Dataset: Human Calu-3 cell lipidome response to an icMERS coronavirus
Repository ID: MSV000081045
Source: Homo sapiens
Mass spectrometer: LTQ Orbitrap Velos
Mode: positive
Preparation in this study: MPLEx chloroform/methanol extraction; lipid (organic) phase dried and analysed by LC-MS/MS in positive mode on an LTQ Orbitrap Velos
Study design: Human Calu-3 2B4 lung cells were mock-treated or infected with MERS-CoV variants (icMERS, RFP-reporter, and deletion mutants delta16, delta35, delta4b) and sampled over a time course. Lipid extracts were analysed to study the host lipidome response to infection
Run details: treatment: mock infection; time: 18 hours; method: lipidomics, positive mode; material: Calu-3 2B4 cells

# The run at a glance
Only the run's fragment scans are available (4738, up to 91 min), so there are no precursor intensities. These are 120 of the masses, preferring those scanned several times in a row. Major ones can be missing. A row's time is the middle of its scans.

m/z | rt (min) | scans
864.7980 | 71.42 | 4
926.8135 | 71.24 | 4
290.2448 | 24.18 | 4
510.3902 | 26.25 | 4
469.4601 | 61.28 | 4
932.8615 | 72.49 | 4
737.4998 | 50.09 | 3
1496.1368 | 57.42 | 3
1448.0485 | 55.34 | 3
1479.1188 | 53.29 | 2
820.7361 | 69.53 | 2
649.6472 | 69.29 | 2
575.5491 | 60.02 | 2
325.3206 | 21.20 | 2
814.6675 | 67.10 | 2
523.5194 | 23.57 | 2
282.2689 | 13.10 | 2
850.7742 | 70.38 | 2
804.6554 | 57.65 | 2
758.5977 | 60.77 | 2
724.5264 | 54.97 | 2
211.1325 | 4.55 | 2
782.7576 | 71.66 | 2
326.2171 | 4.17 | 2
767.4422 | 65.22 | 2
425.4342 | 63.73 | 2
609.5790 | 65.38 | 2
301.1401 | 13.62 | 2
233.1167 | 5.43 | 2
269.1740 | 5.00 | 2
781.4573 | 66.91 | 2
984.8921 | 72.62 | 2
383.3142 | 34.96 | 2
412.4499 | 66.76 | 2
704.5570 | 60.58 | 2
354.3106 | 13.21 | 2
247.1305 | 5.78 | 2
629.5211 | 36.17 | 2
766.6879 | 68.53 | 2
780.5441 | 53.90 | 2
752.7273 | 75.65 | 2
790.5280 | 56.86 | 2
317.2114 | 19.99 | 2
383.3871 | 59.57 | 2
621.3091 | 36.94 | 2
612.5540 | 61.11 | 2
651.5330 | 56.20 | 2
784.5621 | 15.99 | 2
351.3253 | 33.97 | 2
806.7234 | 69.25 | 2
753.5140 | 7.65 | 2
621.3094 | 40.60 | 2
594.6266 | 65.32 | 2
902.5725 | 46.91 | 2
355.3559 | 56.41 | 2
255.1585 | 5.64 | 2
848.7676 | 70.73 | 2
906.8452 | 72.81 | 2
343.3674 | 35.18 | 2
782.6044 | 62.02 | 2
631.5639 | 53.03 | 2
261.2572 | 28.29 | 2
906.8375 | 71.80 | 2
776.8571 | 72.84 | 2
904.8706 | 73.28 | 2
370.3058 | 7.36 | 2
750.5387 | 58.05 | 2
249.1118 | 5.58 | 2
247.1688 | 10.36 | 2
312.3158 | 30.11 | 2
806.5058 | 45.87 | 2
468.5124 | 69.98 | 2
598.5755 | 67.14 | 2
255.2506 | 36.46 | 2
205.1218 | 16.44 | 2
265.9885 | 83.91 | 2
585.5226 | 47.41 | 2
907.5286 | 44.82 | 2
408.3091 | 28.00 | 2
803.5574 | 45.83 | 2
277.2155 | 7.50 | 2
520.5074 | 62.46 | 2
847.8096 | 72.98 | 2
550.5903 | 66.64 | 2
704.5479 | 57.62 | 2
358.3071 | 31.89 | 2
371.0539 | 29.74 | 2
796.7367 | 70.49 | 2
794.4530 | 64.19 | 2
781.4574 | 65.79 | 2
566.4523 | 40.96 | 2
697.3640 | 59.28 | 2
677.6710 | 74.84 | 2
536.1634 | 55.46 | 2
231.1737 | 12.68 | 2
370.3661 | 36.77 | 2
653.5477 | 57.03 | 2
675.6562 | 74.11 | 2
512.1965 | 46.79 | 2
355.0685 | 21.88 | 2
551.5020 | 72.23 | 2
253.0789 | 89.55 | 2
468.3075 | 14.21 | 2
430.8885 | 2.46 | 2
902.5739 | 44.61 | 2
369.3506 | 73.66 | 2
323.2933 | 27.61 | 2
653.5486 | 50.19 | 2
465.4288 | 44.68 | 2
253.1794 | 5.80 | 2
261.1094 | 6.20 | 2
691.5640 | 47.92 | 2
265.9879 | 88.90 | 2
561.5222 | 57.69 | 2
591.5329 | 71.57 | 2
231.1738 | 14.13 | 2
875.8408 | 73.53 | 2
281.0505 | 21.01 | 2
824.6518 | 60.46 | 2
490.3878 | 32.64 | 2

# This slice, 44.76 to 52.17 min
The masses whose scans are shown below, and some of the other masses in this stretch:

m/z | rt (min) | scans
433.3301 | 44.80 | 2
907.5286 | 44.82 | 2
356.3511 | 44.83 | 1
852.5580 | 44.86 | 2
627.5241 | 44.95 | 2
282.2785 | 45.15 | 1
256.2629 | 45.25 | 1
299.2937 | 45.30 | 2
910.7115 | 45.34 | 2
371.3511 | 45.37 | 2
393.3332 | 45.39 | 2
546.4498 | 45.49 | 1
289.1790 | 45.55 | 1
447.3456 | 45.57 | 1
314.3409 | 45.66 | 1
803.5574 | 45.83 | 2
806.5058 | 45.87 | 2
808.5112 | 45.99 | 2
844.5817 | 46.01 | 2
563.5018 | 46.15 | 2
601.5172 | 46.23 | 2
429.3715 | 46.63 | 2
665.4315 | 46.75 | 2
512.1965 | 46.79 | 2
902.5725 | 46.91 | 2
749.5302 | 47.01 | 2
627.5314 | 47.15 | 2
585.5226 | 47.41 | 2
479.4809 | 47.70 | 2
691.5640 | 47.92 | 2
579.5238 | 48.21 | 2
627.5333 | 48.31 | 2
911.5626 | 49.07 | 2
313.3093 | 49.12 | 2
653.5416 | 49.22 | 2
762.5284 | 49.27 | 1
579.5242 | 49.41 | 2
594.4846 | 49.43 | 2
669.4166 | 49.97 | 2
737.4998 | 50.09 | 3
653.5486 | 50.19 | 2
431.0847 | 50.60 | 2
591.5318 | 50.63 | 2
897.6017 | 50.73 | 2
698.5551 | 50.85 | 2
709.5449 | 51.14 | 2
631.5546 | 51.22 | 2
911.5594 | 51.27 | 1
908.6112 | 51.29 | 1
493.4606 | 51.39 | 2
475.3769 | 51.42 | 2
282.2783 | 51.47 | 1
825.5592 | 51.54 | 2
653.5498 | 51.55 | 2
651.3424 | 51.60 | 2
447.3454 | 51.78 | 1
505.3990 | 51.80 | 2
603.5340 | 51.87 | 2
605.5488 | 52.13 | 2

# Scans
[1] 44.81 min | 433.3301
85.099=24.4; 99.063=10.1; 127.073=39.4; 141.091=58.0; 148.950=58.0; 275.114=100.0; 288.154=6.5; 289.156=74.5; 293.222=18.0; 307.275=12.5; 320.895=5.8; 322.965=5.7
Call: Tentative composition C27H45O4+. This scan alone may not settle the call. Some main peaks are unassigned, so the spectrum may be mixed.

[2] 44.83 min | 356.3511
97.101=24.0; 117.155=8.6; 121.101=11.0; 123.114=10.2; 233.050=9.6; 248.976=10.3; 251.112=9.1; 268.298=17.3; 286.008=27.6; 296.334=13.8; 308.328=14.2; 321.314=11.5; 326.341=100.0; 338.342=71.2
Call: Ion formula C22H46NO2+; adduct and structure open. This scan alone may not settle the call. Estimated probability 0.97.
Peak formulas, by exact mass: 97.101 = C7H13+ | 121.101 = C9H13+ | 321.314 = C22H41O+ | 326.341 = C21H44NO+ | 338.342 = C22H44NO+

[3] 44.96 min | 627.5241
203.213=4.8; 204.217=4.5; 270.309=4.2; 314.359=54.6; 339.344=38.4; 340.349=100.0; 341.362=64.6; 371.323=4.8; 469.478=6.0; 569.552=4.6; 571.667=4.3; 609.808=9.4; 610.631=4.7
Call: Tentative composition C41H69O4+. The selected precursor is its M+2 isotope peak.

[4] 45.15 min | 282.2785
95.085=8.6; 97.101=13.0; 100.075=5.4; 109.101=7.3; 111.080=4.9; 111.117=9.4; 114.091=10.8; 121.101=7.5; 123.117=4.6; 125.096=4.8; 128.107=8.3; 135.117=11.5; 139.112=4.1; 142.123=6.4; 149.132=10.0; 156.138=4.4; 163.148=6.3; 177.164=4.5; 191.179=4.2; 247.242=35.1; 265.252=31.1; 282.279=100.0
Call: Tentatively the lipid FA 18:1 amide (C18H35NO, [M+H]+). Estimated probability 0.61.
Peak formulas, by exact mass: 95.085 = C7H11+ | 97.101 = C7H13+ | 100.075 = C5H10NO+ | 109.101 = C8H13+ | 111.080 = C7H11O+ | 111.117 = C8H15+ | 114.091 = C6H12NO+ | 121.101 = C9H13+ | 123.117 = C9H15+ | 125.096 = C8H13O+ | 128.107 = C7H14NO+ | 135.117 = C10H15+ | 139.112 = C9H15O+ | 142.123 = C8H16NO+ | 149.132 = C11H17+ | 156.138 = C9H18NO+ | 247.242 = C18H31+ | 265.252 = C18H33O+ | 282.279 = precursor

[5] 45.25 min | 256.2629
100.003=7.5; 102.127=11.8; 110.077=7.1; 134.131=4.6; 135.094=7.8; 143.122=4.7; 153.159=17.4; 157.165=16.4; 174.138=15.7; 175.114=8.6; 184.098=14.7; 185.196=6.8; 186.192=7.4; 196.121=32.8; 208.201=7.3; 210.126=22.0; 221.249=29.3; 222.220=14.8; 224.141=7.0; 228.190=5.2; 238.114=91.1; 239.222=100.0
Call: Tentative composition C16H34NO+. Some main peaks are unassigned, so the spectrum may be mixed.

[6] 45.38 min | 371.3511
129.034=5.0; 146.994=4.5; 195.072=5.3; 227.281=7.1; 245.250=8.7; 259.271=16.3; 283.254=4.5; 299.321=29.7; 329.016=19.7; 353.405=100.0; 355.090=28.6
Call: Tentative composition C23H47O3+. This ion alone may not settle the call. Some main peaks are unassigned, so the spectrum may be mixed.

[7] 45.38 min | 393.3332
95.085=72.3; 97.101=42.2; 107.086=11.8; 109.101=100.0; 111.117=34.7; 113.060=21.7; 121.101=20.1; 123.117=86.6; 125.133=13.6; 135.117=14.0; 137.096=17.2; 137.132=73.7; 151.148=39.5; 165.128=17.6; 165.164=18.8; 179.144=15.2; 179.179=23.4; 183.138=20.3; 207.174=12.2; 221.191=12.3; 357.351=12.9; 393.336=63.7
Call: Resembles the [M+H-H2O]+ spectrum of MG 18:1 (m/z 339.2894); the precursor differs by +C4H6. That gives C25H45O3+. The scaffold is a hypothesis.
Peak formulas, by exact mass: 95.085 = C7H11+ | 97.101 = C7H13+ | 107.086 = C8H11+ | 109.101 = C8H13+ | 111.117 = C8H15+ | 121.101 = C9H13+ | 123.117 = C9H15+ | 125.133 = C9H17+ | 135.117 = C10H15+ | 137.132 = C10H17+ | 151.148 = C11H19+ | 165.128 = C11H17O+ | 165.164 = C12H21+ | 207.174 = C14H23O+ | 393.336 = precursor

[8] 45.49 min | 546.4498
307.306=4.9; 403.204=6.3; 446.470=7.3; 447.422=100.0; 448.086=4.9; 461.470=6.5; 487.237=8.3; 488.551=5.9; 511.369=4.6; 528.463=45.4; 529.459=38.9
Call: Tentative composition C34H60NO4+. This scan alone may not settle the call.

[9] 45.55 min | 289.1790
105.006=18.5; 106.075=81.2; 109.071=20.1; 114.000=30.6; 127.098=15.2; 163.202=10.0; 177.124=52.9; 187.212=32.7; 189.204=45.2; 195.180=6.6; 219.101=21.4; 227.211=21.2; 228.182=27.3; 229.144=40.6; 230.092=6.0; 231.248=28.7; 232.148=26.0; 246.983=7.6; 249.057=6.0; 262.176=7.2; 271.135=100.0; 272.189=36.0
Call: Tentative composition C18H25O3+. This scan alone may not settle the call. Some main peaks are unassigned, so the spectrum may be mixed.

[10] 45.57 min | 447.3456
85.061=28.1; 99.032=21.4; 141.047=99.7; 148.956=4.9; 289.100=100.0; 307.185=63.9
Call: Tentative composition C28H47O4+. This scan alone may not settle the call. Some main peaks are unassigned, so the spectrum may be mixed.

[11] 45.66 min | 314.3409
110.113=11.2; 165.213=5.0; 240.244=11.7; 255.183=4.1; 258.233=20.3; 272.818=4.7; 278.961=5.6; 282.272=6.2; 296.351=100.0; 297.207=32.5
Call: Tentative composition C20H44NO+. Some main peaks are unassigned, so the spectrum may be mixed.

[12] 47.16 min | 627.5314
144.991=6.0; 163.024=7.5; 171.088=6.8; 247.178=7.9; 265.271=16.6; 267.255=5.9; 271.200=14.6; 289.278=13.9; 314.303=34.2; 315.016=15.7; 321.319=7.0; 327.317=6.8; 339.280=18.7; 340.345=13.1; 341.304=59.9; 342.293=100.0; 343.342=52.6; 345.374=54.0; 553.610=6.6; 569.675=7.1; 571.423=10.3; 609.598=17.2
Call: Ion formula C41H71O4+; adduct and structure open. This scan alone may not settle the call.

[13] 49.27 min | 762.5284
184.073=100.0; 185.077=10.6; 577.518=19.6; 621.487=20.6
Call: C40H77NO10P+; most likely C40H76NO10P as [M+H]+. No structure assigned. Estimated probability 0.97. Class: Glycerophospholipids.
Peak formulas, by exact mass: 184.073 = C5H15NO4P+ | 577.518 = C37H69O4+

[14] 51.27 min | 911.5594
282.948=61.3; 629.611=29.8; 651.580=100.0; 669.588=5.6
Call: Probably PI 38:3, C47H85O13P, as [M+Na]+. This scan alone may not settle the call. Estimated probability 0.71.
Peak formulas, by exact mass: 282.948 = C6H4O11P+ | 651.580 = C39H81NaO3P+

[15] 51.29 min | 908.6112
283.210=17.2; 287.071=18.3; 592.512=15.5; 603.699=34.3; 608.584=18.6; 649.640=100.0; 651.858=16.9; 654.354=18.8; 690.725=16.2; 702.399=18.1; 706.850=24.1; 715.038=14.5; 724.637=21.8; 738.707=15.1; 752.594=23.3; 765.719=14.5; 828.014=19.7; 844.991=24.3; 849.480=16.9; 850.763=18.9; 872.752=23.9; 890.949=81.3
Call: Tentative composition C47H89NO13P+. The selected precursor is its M+2 isotope peak.

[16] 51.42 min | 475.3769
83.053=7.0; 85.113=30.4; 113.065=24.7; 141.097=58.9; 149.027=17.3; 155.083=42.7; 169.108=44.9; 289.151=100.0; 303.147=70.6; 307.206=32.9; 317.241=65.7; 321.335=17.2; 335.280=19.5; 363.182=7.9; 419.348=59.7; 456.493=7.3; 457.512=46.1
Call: Ion formula C30H51O4+; adduct and structure open. This scan alone may not settle the call. Some main peaks are unassigned, so the spectrum may be mixed.

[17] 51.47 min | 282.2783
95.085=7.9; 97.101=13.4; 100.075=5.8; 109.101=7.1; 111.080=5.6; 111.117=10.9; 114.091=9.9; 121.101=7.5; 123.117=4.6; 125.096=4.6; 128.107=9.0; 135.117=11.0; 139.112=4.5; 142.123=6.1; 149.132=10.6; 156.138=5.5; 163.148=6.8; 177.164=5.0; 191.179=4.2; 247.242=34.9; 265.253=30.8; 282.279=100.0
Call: Tentatively the lipid FA 18:1 amide (C18H35NO, [M+H]+). Estimated probability 0.61.
Peak formulas, by exact mass: 95.085 = C7H11+ | 97.101 = C7H13+ | 100.075 = C5H10NO+ | 109.101 = C8H13+ | 111.080 = C7H11O+ | 111.117 = C8H15+ | 114.091 = C6H12NO+ | 121.101 = C9H13+ | 123.117 = C9H15+ | 125.096 = C8H13O+ | 128.107 = C7H14NO+ | 135.117 = C10H15+ | 139.112 = C9H15O+ | 142.123 = C8H16NO+ | 149.132 = C11H17+ | 156.138 = C9H18NO+ | 247.242 = C18H31+ | 265.253 = C18H33O+ | 282.279 = precursor

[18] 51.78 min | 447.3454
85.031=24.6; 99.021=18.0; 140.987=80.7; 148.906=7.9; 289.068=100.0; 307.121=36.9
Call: Tentative composition C28H47O4+. This scan alone may not settle the call. Some main peaks are unassigned, so the spectrum may be mixed.

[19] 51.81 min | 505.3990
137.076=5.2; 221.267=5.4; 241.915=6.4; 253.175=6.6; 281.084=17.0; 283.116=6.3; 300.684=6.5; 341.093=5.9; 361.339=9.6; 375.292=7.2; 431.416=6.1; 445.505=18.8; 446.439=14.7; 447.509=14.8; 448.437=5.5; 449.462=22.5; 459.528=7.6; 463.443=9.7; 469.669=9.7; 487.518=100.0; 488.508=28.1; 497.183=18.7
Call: Likely siloxane background ion. This scan alone may not settle the call. Estimated probability 0.93.

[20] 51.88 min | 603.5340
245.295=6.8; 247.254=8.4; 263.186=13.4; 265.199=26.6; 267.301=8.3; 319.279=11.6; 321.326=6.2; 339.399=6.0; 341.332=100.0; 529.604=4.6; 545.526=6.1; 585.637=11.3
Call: Ion formula C39H71O4+; adduct and structure open. This scan alone may not settle the call. Some main peaks are unassigned, so the spectrum may be mixed.

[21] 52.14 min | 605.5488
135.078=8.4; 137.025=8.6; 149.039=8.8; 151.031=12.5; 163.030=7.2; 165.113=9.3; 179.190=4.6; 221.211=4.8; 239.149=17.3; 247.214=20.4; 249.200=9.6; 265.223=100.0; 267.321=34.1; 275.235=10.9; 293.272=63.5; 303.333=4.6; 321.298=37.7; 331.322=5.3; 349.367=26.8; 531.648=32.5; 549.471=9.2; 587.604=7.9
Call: Ion formula C39H73O4+; adduct and structure open. This scan alone may not settle the call. Some main peaks are unassigned, so the spectrum may be mixed.

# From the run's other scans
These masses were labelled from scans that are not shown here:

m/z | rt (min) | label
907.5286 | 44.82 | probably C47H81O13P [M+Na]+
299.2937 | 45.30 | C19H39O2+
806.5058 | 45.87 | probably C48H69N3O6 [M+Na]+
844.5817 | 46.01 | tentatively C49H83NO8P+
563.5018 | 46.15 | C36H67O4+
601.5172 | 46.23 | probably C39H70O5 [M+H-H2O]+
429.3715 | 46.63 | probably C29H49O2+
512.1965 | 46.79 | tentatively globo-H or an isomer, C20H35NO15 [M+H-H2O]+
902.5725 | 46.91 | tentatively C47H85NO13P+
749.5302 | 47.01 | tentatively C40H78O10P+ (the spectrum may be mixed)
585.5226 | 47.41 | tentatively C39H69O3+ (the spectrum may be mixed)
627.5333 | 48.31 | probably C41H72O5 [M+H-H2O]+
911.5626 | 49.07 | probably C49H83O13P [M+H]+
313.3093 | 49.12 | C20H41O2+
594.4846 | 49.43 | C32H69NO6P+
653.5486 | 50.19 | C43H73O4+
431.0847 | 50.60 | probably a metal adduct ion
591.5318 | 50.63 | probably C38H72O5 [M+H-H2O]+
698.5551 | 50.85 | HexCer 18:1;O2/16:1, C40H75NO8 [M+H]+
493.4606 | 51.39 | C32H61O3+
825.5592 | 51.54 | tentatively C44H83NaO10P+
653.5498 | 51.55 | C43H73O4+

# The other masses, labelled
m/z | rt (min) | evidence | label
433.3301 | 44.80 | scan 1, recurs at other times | tentatively C27H45O4+ (the spectrum may be mixed) (perhaps background, or a peak's tail)
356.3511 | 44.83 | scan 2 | probably C22H46NO2+
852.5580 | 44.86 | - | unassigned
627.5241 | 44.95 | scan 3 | perhaps an isotope peak of C41H69O4+
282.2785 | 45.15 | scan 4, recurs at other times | tentatively FA 18:1 amide, C18H35NO [M+H]+, usually a lab contaminant (perhaps background, or a peak's tail)
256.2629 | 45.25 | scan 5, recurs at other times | tentatively C16H34NO+ (the spectrum may be mixed) (perhaps background, or a peak's tail)
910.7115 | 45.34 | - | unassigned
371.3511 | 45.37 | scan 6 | tentatively C23H47O3+ (the spectrum may be mixed)
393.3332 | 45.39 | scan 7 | C25H45O3+
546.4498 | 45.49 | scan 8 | tentatively C34H60NO4+
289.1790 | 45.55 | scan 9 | tentatively C18H25O3+ (the spectrum may be mixed)
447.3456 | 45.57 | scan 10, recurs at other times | tentatively C28H47O4+ (the spectrum may be mixed) (perhaps background, or a peak's tail)
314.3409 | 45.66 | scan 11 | tentatively C20H44NO+ (the spectrum may be mixed)
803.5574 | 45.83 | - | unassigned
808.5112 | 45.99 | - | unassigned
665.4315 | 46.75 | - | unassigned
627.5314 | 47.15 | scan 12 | probably C41H71O4+
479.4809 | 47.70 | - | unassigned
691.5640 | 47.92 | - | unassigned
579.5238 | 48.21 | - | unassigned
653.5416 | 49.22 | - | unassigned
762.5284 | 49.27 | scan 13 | probably C40H76NO10P [M+H]+
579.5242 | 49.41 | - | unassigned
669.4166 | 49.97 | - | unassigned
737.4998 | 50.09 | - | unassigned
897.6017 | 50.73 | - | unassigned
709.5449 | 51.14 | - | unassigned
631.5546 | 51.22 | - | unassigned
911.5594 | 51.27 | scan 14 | likely PI 38:3, C47H85O13P [M+Na]+
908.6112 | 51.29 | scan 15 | perhaps an isotope peak of C47H89NO13P+
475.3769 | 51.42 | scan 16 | probably C30H51O4+ (the spectrum may be mixed)
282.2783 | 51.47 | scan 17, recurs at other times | tentatively FA 18:1 amide, C18H35NO [M+H]+, usually a lab contaminant (perhaps background, or a peak's tail)
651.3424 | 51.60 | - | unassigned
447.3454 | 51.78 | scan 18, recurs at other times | tentatively C28H47O4+ (the spectrum may be mixed) (perhaps background, or a peak's tail)
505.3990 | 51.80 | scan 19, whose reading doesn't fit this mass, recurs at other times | unassigned (perhaps background, or a peak's tail)
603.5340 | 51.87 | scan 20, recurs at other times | probably C39H71O4+ (the spectrum may be mixed) (perhaps background, or a peak's tail)
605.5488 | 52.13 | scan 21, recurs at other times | probably C39H73O4+ (the spectrum may be mixed) (perhaps background, or a peak's tail)